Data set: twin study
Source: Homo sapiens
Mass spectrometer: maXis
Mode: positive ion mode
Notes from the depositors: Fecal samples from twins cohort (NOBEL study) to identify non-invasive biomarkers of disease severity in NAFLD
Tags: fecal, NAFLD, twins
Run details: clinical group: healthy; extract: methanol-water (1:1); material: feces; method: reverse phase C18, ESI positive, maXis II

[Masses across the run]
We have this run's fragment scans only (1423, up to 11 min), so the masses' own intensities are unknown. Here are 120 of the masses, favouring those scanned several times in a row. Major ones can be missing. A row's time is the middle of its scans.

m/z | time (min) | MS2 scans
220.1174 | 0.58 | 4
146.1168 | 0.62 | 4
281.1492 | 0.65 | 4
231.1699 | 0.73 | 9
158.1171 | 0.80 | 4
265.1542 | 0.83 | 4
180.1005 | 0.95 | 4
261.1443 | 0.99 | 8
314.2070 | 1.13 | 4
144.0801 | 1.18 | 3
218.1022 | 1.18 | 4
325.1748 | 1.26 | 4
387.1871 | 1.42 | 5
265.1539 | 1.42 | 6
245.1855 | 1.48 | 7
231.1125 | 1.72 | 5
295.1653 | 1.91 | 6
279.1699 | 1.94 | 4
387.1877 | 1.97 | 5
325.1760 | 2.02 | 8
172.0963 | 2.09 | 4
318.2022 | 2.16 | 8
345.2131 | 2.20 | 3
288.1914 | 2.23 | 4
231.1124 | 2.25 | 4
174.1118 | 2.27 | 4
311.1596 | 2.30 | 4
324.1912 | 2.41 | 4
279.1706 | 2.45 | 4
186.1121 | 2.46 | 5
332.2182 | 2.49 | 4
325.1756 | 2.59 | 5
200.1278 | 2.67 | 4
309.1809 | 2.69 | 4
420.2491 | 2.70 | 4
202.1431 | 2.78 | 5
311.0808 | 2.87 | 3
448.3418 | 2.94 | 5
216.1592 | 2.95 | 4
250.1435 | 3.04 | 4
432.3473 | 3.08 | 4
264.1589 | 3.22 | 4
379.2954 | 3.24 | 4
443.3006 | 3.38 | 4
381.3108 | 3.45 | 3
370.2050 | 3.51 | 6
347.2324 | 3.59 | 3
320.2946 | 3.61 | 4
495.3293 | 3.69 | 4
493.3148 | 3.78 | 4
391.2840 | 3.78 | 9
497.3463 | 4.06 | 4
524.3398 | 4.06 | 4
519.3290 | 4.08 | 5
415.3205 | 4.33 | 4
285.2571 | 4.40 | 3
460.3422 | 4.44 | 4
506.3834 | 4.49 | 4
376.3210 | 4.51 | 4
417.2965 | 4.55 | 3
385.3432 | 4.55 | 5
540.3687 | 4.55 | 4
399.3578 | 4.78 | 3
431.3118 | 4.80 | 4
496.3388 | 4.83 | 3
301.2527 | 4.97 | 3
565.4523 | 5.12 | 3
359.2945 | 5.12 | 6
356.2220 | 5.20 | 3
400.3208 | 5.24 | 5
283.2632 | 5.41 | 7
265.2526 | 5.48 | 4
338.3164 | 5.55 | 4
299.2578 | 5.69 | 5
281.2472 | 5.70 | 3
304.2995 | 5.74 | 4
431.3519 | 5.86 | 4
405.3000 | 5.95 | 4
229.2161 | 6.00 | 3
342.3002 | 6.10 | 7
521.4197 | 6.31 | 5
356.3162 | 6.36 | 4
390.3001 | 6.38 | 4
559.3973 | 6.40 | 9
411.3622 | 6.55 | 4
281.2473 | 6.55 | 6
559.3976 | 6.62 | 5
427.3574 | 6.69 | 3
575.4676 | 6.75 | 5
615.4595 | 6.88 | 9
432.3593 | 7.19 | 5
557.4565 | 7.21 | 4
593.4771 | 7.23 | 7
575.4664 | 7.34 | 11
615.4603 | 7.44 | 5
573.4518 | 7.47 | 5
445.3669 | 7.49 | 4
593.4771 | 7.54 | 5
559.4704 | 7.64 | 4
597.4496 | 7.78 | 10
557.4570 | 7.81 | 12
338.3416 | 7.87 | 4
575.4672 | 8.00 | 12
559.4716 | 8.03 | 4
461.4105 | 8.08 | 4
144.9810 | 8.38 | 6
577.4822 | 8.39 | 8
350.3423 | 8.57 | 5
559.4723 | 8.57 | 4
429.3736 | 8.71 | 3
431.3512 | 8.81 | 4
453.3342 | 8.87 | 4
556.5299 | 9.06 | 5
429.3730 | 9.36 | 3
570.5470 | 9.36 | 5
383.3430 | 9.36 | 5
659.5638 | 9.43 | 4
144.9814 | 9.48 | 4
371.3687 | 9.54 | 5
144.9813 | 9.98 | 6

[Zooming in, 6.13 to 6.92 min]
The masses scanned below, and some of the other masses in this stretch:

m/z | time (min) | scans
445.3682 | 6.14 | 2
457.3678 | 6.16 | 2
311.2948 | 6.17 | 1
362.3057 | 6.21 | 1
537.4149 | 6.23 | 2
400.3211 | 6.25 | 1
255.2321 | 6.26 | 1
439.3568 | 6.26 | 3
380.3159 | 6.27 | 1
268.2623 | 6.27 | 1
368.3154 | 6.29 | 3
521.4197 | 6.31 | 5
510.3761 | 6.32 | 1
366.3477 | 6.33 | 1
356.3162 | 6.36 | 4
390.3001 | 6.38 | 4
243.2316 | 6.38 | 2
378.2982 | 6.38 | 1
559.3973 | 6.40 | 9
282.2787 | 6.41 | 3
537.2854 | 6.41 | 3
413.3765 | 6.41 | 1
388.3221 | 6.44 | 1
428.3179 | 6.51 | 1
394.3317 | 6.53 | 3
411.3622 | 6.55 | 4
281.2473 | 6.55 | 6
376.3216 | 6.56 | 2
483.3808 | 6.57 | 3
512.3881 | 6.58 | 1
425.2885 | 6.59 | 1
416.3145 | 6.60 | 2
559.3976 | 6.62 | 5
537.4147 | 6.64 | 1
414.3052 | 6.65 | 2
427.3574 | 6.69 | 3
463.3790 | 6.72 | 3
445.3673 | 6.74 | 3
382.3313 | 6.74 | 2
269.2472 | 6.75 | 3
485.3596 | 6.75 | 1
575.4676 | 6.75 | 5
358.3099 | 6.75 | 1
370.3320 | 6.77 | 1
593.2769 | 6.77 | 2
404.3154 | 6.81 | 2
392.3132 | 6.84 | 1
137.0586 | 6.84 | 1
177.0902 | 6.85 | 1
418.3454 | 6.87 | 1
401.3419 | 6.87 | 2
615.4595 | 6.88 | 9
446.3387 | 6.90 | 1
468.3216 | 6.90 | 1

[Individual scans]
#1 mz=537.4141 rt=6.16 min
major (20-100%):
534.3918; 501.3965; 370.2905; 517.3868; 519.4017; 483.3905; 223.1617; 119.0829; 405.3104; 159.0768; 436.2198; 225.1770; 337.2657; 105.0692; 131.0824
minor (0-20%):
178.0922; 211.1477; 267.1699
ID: Precursor loses H2O to 519.4017. Fragments with one fitting formula: 105.0692 C8H9+.

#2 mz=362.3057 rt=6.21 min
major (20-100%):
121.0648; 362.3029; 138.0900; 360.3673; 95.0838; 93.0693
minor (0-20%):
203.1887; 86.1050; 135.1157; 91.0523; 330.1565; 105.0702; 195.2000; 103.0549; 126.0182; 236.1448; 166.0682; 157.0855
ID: Ion formula C23H40NO2+; adduct and structure open.

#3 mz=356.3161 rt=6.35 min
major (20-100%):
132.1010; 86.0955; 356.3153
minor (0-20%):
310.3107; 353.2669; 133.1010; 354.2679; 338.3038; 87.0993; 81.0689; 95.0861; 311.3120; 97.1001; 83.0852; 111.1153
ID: [M+H]+ of C21H41NO3; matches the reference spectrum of CCCCCCCCCCCCCCC(=O)NC(CC(C)C)C(=O)O. Chain isomers are possible.

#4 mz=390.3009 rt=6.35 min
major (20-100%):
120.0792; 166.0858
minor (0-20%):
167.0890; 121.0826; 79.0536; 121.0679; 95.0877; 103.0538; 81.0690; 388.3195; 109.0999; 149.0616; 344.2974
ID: Putatively Phe-C15:0 (C24H39NO3, [M+H]+): CCCCCCCCCCCCCCC(=O)NC(Cc1ccccc1)C(=O)O Chain, branch and double-bond positions are not determined.

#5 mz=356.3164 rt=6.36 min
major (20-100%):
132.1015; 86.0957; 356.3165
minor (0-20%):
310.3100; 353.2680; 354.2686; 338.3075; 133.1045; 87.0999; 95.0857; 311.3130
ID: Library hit: CCCCCCCCCCCCCCC(=O)NC(CC(C)C)C(=O)O; C21H41NO3; [M+H]+. The spectrum does not place double bonds or branches.

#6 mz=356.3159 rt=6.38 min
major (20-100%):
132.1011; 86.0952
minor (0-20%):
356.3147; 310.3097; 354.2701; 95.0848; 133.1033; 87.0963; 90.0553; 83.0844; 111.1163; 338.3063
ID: C21H41NO3, [M+H]+, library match (level 2). SMILES CCCCCCCCCCCCCCC(=O)NC(CC(C)C)C(=O)O Chain isomers are possible.

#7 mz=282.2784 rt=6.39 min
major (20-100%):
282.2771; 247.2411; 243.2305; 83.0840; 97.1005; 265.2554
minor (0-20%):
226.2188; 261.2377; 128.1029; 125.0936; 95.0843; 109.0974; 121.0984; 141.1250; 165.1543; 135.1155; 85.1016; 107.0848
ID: Precursor loses H2O + NH3 to 247.2411. Ion formula C18H36NO+; adduct and structure open.

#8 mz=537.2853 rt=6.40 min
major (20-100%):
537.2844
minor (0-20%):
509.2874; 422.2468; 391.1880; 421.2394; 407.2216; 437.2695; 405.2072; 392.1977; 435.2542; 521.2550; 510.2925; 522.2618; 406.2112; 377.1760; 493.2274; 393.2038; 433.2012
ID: Precursor loses CO to 509.2874. Ion formula probably C33H37N4O3+. A better scan would help confirm this.

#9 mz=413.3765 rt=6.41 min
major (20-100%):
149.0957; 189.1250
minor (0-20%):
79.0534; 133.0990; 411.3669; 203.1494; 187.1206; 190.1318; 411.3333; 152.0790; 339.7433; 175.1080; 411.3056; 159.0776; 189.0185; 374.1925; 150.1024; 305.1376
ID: Ion formula probably C29H49O+. Some main peaks are unassigned, so the spectrum may be mixed.

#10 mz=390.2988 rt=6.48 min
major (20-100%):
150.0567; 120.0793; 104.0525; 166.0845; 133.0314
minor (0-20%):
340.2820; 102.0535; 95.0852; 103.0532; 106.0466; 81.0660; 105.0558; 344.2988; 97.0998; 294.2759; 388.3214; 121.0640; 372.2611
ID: Ion formula probably C24H40NO3+. A better scan would help confirm this. Some main peaks are unassigned, so the spectrum may be mixed.

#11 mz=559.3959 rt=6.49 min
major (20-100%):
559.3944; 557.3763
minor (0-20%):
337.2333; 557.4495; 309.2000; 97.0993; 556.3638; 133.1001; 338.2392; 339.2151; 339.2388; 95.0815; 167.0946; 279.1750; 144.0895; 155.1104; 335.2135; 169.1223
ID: Ion formula probably C32H56NaO6+.

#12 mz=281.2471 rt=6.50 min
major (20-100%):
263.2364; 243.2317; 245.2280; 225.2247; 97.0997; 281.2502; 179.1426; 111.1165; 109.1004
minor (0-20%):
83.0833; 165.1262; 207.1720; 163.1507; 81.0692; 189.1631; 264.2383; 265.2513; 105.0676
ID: Precursor loses H2O to 263.2364. Ion formula C18H33O2+; adduct and structure open.

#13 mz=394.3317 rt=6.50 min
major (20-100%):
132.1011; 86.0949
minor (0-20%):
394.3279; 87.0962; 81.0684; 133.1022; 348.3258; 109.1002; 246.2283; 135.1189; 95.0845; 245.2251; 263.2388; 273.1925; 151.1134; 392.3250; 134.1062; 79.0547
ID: C24H43NO3, seen as [M+H]+: FA 18:2 amide of leucine.

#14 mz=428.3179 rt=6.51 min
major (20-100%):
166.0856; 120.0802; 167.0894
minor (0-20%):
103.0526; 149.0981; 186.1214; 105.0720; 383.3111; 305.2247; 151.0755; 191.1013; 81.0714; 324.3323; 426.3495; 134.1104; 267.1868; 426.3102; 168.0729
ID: Fragments with one fitting formula: 166.0856 C9H12NO2+, 120.0802 C8H10N+. Candidate ion formulas, none certain: C24H46NO3S+ 0.10.

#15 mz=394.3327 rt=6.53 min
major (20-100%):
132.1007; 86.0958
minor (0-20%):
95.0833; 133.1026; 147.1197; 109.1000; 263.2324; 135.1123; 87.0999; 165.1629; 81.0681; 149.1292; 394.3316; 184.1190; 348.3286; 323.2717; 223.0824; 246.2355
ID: Tentatively the lipid FA 18:2 amide of leucine (C24H43NO3, [M+H]+). A better scan would help confirm this.

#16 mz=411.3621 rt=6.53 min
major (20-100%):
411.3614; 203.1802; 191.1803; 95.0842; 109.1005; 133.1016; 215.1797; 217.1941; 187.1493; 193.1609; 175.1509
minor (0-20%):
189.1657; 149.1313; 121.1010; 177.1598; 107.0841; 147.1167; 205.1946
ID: Ion formula C29H47O+; adduct and structure open. A better scan would help confirm this.

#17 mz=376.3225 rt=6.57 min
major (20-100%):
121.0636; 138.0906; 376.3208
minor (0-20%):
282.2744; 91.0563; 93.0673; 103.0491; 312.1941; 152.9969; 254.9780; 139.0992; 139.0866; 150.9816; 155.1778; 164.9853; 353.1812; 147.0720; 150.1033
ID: Fragments with one fitting formula: 138.0906 C8H12NO+, 103.0491 C3H7N2O2+.

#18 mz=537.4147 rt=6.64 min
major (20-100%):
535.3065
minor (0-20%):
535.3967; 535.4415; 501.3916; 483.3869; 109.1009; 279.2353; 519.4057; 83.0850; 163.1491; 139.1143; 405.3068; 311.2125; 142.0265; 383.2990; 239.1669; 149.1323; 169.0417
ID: Precursor loses 2 H2O to 501.3916. Ion formula probably C32H57O6+. Some main peaks are unassigned, so the spectrum may be mixed.

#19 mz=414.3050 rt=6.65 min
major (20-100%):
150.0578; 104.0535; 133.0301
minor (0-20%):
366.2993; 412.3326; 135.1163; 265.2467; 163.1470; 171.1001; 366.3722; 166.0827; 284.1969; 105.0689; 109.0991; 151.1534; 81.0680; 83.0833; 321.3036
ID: Precursor loses CH4S to 366.2993. Tentatively the lipid FA 18:1 amide of methionine (C23H43NO3S, [M+H]+). A better scan would help confirm this.

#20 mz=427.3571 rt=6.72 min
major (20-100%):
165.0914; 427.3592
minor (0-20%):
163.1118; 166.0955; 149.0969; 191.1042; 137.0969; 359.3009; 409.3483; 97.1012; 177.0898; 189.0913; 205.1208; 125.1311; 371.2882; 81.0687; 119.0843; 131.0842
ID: C29H47O2+; most likely C29H46O2 as [M+H]+. No structure assigned.

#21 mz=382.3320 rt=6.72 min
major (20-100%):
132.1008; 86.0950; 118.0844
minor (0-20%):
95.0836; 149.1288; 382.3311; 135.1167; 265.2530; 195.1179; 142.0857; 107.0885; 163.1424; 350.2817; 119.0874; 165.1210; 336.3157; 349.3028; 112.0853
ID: C23H44NO3+; most likely C23H43NO3 as [M+H]+. No structure assigned.

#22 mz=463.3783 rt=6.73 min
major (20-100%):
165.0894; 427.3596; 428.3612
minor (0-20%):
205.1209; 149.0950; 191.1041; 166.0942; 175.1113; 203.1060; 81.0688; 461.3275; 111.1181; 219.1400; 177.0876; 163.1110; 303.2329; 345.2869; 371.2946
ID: [M+H]+ of C29H50O4; a weak lead is Cc1c(C)c2c(c(C)c1O)CCC(C)(CCCC(C)CCCC(C)(O)CCCC(C)(C)O)O2 or something close to it.
Chance of each structure for C29H50O4 [M+H]+:
Cc1c(C)c2c(c(C)c1O)CCC(C)(CCCC(C)CCCC(C)(O)CCCC(C)(C)O)O2, p=0.37
CC1=C(C)C(=O)C(CCC(C)(O)CCCC(C)CCCC(C)CCCC(C)(C)O)=C(C)C1=O, p=0.10
Cc1c(C)c2c(c(C)c1O)CCC(C)(CCCC(C)CC(O)CC(C)CCCC(C)(C)O)O2, p=0.09
Cc1c(C)c2c(c(C)c1O)CC(O)C(C)(CCCC(C)CCCC(C)CCCC(C)CO)O2 (in silico), p=0.04
none of these, p=0.40

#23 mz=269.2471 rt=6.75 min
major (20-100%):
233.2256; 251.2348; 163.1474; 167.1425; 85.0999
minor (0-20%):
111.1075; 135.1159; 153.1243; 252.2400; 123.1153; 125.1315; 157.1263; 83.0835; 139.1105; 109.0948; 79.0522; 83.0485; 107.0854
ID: Ion formula C17H33O2+; adduct and structure open.

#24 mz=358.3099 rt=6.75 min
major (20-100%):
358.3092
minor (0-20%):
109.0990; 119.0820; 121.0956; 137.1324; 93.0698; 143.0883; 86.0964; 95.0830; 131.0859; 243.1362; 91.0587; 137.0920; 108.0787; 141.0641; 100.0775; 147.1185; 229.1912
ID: Ion formula probably C24H40NO+. This ion alone may not settle the call.

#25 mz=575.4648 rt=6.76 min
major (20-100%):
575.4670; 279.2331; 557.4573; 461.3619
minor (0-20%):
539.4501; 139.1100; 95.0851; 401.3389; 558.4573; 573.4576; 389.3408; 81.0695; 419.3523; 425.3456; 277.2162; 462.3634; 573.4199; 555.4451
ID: Fragments with one fitting formula: 95.0851 C7H11+, 81.0695 C6H9+.

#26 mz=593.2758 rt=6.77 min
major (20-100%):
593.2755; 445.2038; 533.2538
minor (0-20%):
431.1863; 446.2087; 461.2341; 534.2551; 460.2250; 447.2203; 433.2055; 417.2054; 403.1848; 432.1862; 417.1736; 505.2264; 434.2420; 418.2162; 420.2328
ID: Precursor loses C2H4O2 to 533.2538. Ion formula probably C35H37N4O5+. A better scan would help confirm this.

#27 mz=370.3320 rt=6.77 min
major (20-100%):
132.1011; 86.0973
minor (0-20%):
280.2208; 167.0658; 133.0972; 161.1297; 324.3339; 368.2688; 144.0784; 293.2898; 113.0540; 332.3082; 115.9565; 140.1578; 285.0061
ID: Ion formula probably C22H44NO3+.

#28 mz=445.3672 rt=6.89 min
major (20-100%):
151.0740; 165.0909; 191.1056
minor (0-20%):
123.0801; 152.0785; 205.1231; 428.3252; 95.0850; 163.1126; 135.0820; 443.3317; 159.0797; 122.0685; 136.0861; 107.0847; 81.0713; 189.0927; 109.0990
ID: Ion formula C29H49O3+; adduct and structure open. A better scan would help confirm this.
Chance of each structure for C29H48O3 [M+H]+:
Cc1c(C)c2c(c(C)c1O)CC(=O)C(C)(CCCC(C)CCCC(C)CCCC(C)C)O2, p=0.08
Cc1c(C)c2c(c(C)c1O)CCC(C)(CCCC(C)CCCC(C)CCCC1(C)CO1)O2 (in silico), p=0.06
Cc1c(C)c2c(c(C)c1O)CCC(C)(CCCC(C)CCCC(C)CCC1OC1(C)C)O2 (in silico), p=0.03
none of these, p=0.83

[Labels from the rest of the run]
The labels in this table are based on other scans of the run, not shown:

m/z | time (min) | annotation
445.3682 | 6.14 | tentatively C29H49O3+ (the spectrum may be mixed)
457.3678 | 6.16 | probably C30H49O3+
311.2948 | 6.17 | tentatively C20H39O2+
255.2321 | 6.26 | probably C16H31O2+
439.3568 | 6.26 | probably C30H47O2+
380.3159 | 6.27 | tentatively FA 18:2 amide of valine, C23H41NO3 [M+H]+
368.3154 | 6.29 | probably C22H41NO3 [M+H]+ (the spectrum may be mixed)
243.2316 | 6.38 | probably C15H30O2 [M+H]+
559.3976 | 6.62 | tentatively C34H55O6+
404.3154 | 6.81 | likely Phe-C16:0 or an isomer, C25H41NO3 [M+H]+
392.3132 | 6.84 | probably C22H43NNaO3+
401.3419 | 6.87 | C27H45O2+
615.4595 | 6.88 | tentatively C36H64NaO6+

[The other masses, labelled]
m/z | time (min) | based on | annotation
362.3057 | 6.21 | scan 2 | C23H40NO2+
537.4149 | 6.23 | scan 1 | no label
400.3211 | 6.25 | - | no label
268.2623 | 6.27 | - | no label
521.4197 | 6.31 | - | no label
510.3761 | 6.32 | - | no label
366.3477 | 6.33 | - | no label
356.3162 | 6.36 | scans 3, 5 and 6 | putatively CCCCCCCCCCCCCCC(=O)NC(CC(C)C)C(=O)O or an isomer, C21H41NO3 [M+H]+
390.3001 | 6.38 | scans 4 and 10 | putatively Phe-C15:0 or an isomer, C24H39NO3 [M+H]+
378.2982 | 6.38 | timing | probably [M+Na]+ of the molecule that gives 356.3162 (putatively CCCCCCCCCCCCCCC(=O)NC(CC(C)C)C(=O)O or an isomer)
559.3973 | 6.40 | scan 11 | tentatively C32H56NaO6+
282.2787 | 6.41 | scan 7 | probably C18H36NO+
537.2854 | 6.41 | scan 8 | tentatively C33H37N4O3+
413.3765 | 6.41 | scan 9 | tentatively C29H49O+ (the spectrum may be mixed)
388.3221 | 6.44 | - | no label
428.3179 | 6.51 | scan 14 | no label
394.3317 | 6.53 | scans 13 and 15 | putatively FA 18:2 amide of leucine, C24H43NO3 [M+H]+
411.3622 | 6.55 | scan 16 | probably C29H47O+
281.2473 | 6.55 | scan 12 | probably C18H33O2+
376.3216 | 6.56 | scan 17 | no label
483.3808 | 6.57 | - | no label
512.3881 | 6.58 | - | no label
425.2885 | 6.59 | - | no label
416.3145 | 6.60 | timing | probably [M+Na]+ of the molecule that gives 394.3317 (putatively FA 18:2 amide of leucine)
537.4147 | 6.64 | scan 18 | tentatively C32H57O6+ (the spectrum may be mixed)
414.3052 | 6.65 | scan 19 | tentatively FA 18:1 amide of methionine, C23H43NO3S [M+H]+
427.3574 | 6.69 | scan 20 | probably C29H46O2 [M+H]+
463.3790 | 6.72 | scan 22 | tentatively Cc1c(C)c2c(c(C)c1O)CCC(C)(CCCC(C)CCCC(C)(O)CCCC(C)(C)O)O2 or an isomer, C29H50O4 [M+H]+
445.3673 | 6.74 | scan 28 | probably C29H49O3+
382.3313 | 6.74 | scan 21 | probably C23H43NO3 [M+H]+
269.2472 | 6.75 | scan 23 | C17H33O2+
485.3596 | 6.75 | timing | probably [M+Na]+ of the molecule that gives 463.3790 (C29H50O4)
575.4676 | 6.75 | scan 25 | no label
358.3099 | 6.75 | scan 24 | tentatively C24H40NO+
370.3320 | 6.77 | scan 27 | tentatively C22H44NO3+
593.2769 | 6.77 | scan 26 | tentatively C35H37N4O5+
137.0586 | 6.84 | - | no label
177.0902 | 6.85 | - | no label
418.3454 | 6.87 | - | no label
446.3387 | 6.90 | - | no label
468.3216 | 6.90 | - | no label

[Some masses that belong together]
- At 6.36 min, 2 masses probably come from one molecule, putatively CCCCCCCCCCCCCCC(=O)NC(CC(C)C)C(=O)O or an isomer (C21H41NO3): 356.3162 [M+H]+ and 378.2982 [M+Na]+.
- At 6.53 min, 2 masses probably come from one molecule, putatively FA 18:2 amide of leucine (C24H43NO3): 394.3317 [M+H]+ and 416.3145 [M+Na]+.
- At 6.72 min, 2 masses probably come from one molecule, tentatively Cc1c(C)c2c(c(C)c1O)CCC(C)(CCCC(C)CCCC(C)(O)CCCC(C)(C)O)O2 or an isomer (C29H50O4): 463.3790 [M+H]+ and 485.3596 [M+Na]+.